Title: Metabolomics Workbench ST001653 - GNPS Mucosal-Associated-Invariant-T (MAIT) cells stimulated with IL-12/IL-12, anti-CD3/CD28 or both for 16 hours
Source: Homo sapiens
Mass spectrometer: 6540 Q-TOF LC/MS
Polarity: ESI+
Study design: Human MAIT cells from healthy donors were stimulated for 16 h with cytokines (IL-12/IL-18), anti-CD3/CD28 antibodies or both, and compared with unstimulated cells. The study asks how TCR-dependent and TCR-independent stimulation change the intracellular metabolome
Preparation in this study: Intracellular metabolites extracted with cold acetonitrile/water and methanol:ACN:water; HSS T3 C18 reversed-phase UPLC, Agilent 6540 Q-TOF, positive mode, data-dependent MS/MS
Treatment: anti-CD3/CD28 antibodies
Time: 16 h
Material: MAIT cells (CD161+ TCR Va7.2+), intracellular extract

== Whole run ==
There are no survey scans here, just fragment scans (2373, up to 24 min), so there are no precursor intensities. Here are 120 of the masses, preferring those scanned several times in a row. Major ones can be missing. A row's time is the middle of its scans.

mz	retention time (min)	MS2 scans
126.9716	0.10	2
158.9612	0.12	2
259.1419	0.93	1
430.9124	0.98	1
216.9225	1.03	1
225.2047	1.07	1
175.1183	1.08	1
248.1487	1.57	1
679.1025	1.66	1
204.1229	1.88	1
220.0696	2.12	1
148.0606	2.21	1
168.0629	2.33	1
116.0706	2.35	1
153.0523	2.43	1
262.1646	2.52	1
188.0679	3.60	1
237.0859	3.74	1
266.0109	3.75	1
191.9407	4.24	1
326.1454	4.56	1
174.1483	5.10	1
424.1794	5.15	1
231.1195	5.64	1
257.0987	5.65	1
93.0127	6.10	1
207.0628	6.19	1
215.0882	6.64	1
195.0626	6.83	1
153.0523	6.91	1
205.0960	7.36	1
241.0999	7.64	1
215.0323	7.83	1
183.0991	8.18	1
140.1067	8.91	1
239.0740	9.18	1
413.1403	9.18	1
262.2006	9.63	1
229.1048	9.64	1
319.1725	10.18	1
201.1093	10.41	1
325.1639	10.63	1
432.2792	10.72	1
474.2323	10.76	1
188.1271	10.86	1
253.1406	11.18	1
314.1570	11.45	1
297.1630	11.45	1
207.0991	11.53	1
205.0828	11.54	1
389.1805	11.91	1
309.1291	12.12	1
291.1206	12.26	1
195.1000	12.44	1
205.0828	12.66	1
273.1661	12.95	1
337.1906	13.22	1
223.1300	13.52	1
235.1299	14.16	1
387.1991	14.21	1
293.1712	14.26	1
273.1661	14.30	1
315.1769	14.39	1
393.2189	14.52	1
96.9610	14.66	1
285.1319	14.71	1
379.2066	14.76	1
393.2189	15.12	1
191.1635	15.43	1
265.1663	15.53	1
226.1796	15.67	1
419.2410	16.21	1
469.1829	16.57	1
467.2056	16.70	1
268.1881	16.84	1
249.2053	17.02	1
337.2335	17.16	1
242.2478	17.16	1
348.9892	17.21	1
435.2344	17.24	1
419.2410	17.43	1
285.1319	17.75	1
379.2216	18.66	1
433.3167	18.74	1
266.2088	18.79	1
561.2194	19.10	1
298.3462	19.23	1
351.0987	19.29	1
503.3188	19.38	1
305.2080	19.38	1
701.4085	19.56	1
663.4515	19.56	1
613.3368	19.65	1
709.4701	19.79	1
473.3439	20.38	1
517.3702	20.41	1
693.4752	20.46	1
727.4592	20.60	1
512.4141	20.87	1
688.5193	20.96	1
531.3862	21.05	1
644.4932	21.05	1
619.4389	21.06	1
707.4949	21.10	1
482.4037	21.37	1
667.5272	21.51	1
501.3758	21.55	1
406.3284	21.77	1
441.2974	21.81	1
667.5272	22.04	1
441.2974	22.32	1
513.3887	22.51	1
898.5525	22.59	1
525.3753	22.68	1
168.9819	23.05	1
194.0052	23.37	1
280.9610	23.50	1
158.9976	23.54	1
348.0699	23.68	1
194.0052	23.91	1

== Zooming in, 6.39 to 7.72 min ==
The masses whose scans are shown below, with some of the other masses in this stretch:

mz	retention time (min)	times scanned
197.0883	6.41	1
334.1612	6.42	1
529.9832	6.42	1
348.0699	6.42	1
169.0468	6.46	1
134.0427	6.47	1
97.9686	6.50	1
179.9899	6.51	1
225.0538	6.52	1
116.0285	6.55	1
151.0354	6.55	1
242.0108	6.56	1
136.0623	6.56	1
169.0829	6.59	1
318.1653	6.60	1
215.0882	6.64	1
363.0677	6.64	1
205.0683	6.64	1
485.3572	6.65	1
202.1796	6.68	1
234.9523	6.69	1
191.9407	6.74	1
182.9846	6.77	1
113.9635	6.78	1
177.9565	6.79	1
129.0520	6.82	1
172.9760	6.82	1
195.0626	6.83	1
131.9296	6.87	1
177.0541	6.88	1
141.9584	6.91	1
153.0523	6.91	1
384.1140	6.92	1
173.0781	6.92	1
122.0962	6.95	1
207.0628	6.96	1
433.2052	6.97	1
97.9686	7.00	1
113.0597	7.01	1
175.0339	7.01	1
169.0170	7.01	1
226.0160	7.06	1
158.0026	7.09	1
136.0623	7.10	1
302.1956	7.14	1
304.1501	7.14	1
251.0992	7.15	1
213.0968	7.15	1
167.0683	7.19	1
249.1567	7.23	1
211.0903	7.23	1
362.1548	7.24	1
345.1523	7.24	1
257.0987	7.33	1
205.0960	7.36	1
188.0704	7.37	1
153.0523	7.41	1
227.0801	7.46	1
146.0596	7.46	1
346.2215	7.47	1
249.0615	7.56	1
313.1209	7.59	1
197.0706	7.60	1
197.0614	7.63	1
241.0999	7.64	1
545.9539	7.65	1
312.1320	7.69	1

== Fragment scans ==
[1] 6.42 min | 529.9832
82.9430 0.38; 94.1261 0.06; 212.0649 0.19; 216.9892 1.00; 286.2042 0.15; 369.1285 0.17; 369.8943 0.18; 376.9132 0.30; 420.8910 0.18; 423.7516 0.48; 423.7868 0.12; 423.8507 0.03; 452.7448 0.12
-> Best ion formula, uncertain: C10H16N5NaO13P3+. This ion alone may not settle the call.

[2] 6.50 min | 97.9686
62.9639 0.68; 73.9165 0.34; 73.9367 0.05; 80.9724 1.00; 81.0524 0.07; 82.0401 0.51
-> Reads as inorganic or metal-containing ion.

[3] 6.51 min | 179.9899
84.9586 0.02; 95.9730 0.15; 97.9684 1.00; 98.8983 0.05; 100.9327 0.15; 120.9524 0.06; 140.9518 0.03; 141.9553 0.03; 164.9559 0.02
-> Reads as inorganic or metal-containing ion.

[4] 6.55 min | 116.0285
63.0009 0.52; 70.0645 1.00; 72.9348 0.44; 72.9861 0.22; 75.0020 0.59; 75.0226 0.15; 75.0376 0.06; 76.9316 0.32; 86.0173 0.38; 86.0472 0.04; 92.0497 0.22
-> Precursor loses CH2O to 86.0173.

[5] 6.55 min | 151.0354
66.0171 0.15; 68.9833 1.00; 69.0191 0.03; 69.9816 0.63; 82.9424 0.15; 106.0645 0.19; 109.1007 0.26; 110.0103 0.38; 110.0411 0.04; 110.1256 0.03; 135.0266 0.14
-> No annotation.

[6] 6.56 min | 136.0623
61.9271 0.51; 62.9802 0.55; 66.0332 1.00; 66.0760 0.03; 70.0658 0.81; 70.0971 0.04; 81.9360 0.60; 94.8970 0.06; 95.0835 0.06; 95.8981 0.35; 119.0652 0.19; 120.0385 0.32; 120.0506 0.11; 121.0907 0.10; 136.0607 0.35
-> Best ion formula, uncertain: C5H6N5+. This scan alone may not settle the call. Some main peaks are unassigned, so the spectrum may be mixed.

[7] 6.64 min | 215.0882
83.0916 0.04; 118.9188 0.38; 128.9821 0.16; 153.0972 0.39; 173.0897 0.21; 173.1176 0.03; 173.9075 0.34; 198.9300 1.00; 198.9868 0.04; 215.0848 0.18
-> Best ion formula, uncertain: C14H15S+. This scan alone may not settle the call. Some main peaks are unassigned, so the spectrum may be mixed.

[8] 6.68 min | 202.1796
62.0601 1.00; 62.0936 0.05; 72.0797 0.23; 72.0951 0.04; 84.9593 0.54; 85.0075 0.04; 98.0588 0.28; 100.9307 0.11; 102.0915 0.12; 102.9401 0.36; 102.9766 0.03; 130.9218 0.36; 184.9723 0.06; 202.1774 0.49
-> Best ion formula, uncertain: C11H24NO2+.

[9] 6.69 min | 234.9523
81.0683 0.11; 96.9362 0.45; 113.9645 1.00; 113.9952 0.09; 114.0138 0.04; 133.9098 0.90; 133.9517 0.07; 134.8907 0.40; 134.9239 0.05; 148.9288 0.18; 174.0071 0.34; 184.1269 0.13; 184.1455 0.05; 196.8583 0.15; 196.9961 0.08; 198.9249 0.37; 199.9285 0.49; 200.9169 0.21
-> Reads as inorganic or metal-containing ion.

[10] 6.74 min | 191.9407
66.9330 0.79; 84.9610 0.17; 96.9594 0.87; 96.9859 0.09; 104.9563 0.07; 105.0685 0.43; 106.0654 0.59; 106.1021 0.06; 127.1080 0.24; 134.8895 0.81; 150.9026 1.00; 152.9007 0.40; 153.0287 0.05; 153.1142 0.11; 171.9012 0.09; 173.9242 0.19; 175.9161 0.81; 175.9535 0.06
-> Reads as inorganic or metal-containing ion.

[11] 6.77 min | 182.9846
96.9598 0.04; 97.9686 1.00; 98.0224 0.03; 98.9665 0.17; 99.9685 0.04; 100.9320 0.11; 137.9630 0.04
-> Reads as inorganic or metal-containing ion.

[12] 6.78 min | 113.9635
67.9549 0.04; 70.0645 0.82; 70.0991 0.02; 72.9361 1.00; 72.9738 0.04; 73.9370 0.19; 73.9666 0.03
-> Reads as inorganic or metal-containing ion.

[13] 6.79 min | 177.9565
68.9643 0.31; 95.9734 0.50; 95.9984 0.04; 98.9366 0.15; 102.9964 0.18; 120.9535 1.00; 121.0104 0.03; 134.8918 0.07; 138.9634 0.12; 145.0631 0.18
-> Reads as inorganic or metal-containing ion. This scan alone may not settle the call.

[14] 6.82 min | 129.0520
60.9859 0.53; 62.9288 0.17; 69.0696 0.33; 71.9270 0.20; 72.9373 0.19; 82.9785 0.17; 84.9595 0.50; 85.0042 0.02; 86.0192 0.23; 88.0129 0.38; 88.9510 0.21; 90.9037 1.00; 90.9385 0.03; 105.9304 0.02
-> Reads as inorganic or metal-containing ion. This scan alone may not settle the call.

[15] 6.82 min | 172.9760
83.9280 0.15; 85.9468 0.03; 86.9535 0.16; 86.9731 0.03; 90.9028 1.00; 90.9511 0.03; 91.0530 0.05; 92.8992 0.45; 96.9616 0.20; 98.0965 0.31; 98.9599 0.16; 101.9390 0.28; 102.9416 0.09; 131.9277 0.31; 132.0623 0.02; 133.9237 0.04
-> Reads as inorganic or metal-containing ion.

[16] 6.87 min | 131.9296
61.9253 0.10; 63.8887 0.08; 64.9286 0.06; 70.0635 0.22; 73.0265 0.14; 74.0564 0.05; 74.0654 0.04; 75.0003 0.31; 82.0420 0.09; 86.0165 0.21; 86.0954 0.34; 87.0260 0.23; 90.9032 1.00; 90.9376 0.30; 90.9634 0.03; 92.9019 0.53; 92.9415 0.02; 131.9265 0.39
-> Reads as inorganic or metal-containing ion. This scan alone may not settle the call.

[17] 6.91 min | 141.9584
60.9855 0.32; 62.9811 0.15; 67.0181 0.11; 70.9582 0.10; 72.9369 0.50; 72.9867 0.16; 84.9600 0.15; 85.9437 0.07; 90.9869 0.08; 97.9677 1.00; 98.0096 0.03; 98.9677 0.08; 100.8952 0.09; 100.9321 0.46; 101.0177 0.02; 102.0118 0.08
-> Reads as inorganic or metal-containing ion.

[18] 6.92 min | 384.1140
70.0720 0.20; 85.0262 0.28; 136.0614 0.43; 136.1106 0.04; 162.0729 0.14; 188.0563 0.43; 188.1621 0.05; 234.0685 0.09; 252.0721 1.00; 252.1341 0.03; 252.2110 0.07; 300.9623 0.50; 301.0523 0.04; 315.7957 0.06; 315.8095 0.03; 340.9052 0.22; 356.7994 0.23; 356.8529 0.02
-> Likely S-N6-succinyladenosine, O=C(O)CC(Nc1ncnc2c1ncn2C1OC(CO)C(O)C1O)C(=O)O (C14H17N5O8, [M+H]+).
Chance of each structure for C14H17N5O8 [M+H]+:
  S-N6-succinyladenosine, O=C(O)CC(Nc1ncnc2c1ncn2C1OC(CO)C(O)C1O)C(=O)O: 0.83
  none of these: 0.17
Peak assignments:
  252.0721 = C9H10N5O4+ (piece *n1cnc2c(NC(CC(=O)O)C(=O)O)ncnc21)
  188.0563 = C8H6N5O+
  136.0614 = C5H6N5+ protonated adenine

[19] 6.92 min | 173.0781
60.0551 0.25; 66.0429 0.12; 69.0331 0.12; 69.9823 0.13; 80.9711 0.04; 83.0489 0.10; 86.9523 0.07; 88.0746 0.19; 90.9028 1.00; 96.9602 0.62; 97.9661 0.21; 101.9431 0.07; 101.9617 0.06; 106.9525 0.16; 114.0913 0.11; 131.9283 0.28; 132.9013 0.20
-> Reads as inorganic or metal-containing ion. This scan alone may not settle the call.

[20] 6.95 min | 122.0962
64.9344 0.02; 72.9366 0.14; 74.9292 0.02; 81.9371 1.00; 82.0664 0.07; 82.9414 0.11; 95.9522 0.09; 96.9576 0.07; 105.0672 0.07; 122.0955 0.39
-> Reads as inorganic or metal-containing ion.

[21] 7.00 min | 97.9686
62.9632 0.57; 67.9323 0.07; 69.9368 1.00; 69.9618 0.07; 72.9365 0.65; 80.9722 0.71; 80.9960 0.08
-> Reads as inorganic or metal-containing ion. This scan alone may not settle the call.

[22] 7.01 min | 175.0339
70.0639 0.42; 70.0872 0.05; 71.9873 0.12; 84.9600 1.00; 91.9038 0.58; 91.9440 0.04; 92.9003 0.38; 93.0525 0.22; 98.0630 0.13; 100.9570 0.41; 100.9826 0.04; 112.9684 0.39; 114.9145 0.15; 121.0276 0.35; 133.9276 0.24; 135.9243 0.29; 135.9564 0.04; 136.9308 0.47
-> Reads as inorganic or metal-containing ion.

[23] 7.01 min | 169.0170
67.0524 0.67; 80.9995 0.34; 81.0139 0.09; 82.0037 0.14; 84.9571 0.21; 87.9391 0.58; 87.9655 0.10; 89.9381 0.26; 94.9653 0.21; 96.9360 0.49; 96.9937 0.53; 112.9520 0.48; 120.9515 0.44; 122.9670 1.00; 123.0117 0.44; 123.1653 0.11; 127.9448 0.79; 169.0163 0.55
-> Reads as inorganic or metal-containing ion.

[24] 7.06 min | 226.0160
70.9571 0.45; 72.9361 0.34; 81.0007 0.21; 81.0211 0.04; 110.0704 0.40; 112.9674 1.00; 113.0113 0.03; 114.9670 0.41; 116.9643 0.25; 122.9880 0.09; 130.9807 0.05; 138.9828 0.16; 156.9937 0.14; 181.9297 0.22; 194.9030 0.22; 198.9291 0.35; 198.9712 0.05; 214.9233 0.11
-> Reads as inorganic or metal-containing ion.

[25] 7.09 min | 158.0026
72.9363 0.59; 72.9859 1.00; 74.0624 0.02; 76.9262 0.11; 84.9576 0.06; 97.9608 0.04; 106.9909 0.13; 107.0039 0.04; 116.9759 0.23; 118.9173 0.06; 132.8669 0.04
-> Reads as inorganic or metal-containing ion.

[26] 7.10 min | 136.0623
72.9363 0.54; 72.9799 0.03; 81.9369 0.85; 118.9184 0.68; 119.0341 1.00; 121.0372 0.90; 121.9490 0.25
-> Best ion formula, uncertain: C5H6N5+. This scan alone may not settle the call. Some main peaks are unassigned, so the spectrum may be mixed.

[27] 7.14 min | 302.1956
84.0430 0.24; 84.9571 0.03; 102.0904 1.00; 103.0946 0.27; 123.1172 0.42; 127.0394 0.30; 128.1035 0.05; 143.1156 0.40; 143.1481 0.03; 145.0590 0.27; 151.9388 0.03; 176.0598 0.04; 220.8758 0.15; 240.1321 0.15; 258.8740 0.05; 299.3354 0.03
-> [M+H]+ of C15H27NO5; best candidate, uncertain: CC1(C)CC(OC(=O)CCC(=O)O)CC(C)(C)N1CCO. This scan alone may not settle the call.
Chance of each structure for C15H27NO5 [M+H]+:
  CC1(C)CC(OC(=O)CCC(=O)O)CC(C)(C)N1CCO: 0.60
  CC1(C)CC(O)CC(C)(C)N1CCOC(=O)CCC(=O)O: 0.04
  CCON1C(C)(C)CC(OC(=O)CCC(=O)O)CC1(C)C: 0.03
  CC(O)N1C(C)(C)CC(OC(=O)CCC(=O)O)CC1(C)C: 0.03
  none of these: 0.30
Peak assignments:
  127.0394 = C6H7O3+
  123.1172 = C9H15+
  102.0904 = C5H12NO+

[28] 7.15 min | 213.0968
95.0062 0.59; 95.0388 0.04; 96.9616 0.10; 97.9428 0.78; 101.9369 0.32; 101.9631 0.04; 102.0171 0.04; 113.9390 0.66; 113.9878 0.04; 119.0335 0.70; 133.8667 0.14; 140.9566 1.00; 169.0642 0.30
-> Best ion formula, uncertain: C7H17O7+. Some main peaks are unassigned, so the spectrum may be mixed.

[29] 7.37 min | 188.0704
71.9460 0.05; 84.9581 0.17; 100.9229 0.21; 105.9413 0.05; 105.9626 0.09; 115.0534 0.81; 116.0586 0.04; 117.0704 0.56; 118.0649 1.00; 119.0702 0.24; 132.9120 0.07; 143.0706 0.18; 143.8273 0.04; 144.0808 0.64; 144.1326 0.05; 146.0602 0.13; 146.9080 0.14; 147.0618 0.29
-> Composition C11H10NO2+; not identified further.
Peak assignments:
  146.0602 = C9H8NO+
  144.0808 = C10H10N+
  118.0649 = C8H8N+
  117.0704 = C9H9+
  115.0534 = C9H7+

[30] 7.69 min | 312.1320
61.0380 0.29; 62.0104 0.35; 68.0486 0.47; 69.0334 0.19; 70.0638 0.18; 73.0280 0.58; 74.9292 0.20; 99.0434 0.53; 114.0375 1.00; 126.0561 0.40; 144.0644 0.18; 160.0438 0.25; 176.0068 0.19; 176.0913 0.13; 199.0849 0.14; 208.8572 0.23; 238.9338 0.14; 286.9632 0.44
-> By mass alone: 73.0280 C3H5O2+, 68.0486 C4H6N+.

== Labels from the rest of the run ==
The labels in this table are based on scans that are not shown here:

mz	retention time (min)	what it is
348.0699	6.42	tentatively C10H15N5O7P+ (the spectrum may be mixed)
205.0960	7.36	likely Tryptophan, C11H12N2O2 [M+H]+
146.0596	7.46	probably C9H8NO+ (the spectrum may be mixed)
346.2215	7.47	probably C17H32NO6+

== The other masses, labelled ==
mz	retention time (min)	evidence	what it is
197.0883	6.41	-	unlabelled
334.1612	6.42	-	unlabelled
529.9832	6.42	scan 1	tentatively C10H16N5NaO13P3+
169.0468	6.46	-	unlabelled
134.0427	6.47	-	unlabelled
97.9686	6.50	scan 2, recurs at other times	probably an inorganic or metal-containing ion (perhaps background, or a peak's tail)
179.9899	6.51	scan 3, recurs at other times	probably an inorganic or metal-containing ion (perhaps background, or a peak's tail)
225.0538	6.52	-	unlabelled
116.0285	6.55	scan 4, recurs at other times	unlabelled (perhaps background, or a peak's tail)
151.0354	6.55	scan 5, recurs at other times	unlabelled (perhaps background, or a peak's tail)
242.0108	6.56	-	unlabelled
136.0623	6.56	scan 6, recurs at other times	tentatively C5H6N5+ (the spectrum may be mixed) (perhaps background, or a peak's tail)
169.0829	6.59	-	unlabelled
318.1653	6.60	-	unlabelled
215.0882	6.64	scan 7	tentatively C14H15S+ (the spectrum may be mixed)
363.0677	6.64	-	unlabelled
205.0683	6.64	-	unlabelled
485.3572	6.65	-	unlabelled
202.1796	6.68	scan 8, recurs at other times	tentatively C11H24NO2+ (perhaps background, or a peak's tail)
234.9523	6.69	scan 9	probably an inorganic or metal-containing ion
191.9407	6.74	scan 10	probably an inorganic or metal-containing ion
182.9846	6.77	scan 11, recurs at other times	probably an inorganic or metal-containing ion (perhaps background, or a peak's tail)
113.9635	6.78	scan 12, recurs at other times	probably an inorganic or metal-containing ion (perhaps background, or a peak's tail)
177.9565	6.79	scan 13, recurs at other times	probably an inorganic or metal-containing ion (perhaps background, or a peak's tail)
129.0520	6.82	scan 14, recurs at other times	probably an inorganic or metal-containing ion (perhaps background, or a peak's tail)
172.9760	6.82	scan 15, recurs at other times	probably an inorganic or metal-containing ion (perhaps background, or a peak's tail)
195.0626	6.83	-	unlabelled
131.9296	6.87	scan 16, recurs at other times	probably an inorganic or metal-containing ion (perhaps background, or a peak's tail)
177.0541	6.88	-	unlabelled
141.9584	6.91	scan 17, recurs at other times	probably an inorganic or metal-containing ion (perhaps background, or a peak's tail)
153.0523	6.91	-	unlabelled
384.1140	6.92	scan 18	likely S-N6-succinyladenosine, C14H17N5O8 [M+H]+
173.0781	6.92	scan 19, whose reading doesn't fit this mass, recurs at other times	unlabelled (perhaps background, or a peak's tail)
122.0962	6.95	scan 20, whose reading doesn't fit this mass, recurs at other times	unlabelled (perhaps background, or a peak's tail)
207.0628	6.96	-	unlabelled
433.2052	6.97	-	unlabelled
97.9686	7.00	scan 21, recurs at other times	probably an inorganic or metal-containing ion (perhaps background, or a peak's tail)
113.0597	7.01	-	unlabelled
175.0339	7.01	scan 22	probably an inorganic or metal-containing ion
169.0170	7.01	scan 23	probably an inorganic or metal-containing ion
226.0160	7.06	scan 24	probably an inorganic or metal-containing ion
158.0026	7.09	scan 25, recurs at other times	probably an inorganic or metal-containing ion (perhaps background, or a peak's tail)
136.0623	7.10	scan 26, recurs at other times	tentatively C5H6N5+ (the spectrum may be mixed) (perhaps background, or a peak's tail)
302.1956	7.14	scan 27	tentatively CC1(C)CC(OC(=O)CCC(=O)O)CC(C)(C)N1CCO, C15H27NO5 [M+H]+, usually a lab contaminant
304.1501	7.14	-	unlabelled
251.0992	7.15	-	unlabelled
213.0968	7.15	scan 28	tentatively C7H17O7+ (the spectrum may be mixed)
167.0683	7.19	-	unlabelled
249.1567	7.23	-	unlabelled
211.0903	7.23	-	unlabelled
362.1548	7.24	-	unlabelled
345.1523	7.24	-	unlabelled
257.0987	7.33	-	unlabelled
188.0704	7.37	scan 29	C11H10NO2+
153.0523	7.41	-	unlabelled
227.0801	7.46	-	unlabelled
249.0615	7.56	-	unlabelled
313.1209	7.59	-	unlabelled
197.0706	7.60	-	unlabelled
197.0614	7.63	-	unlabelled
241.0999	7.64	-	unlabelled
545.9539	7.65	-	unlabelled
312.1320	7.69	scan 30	unlabelled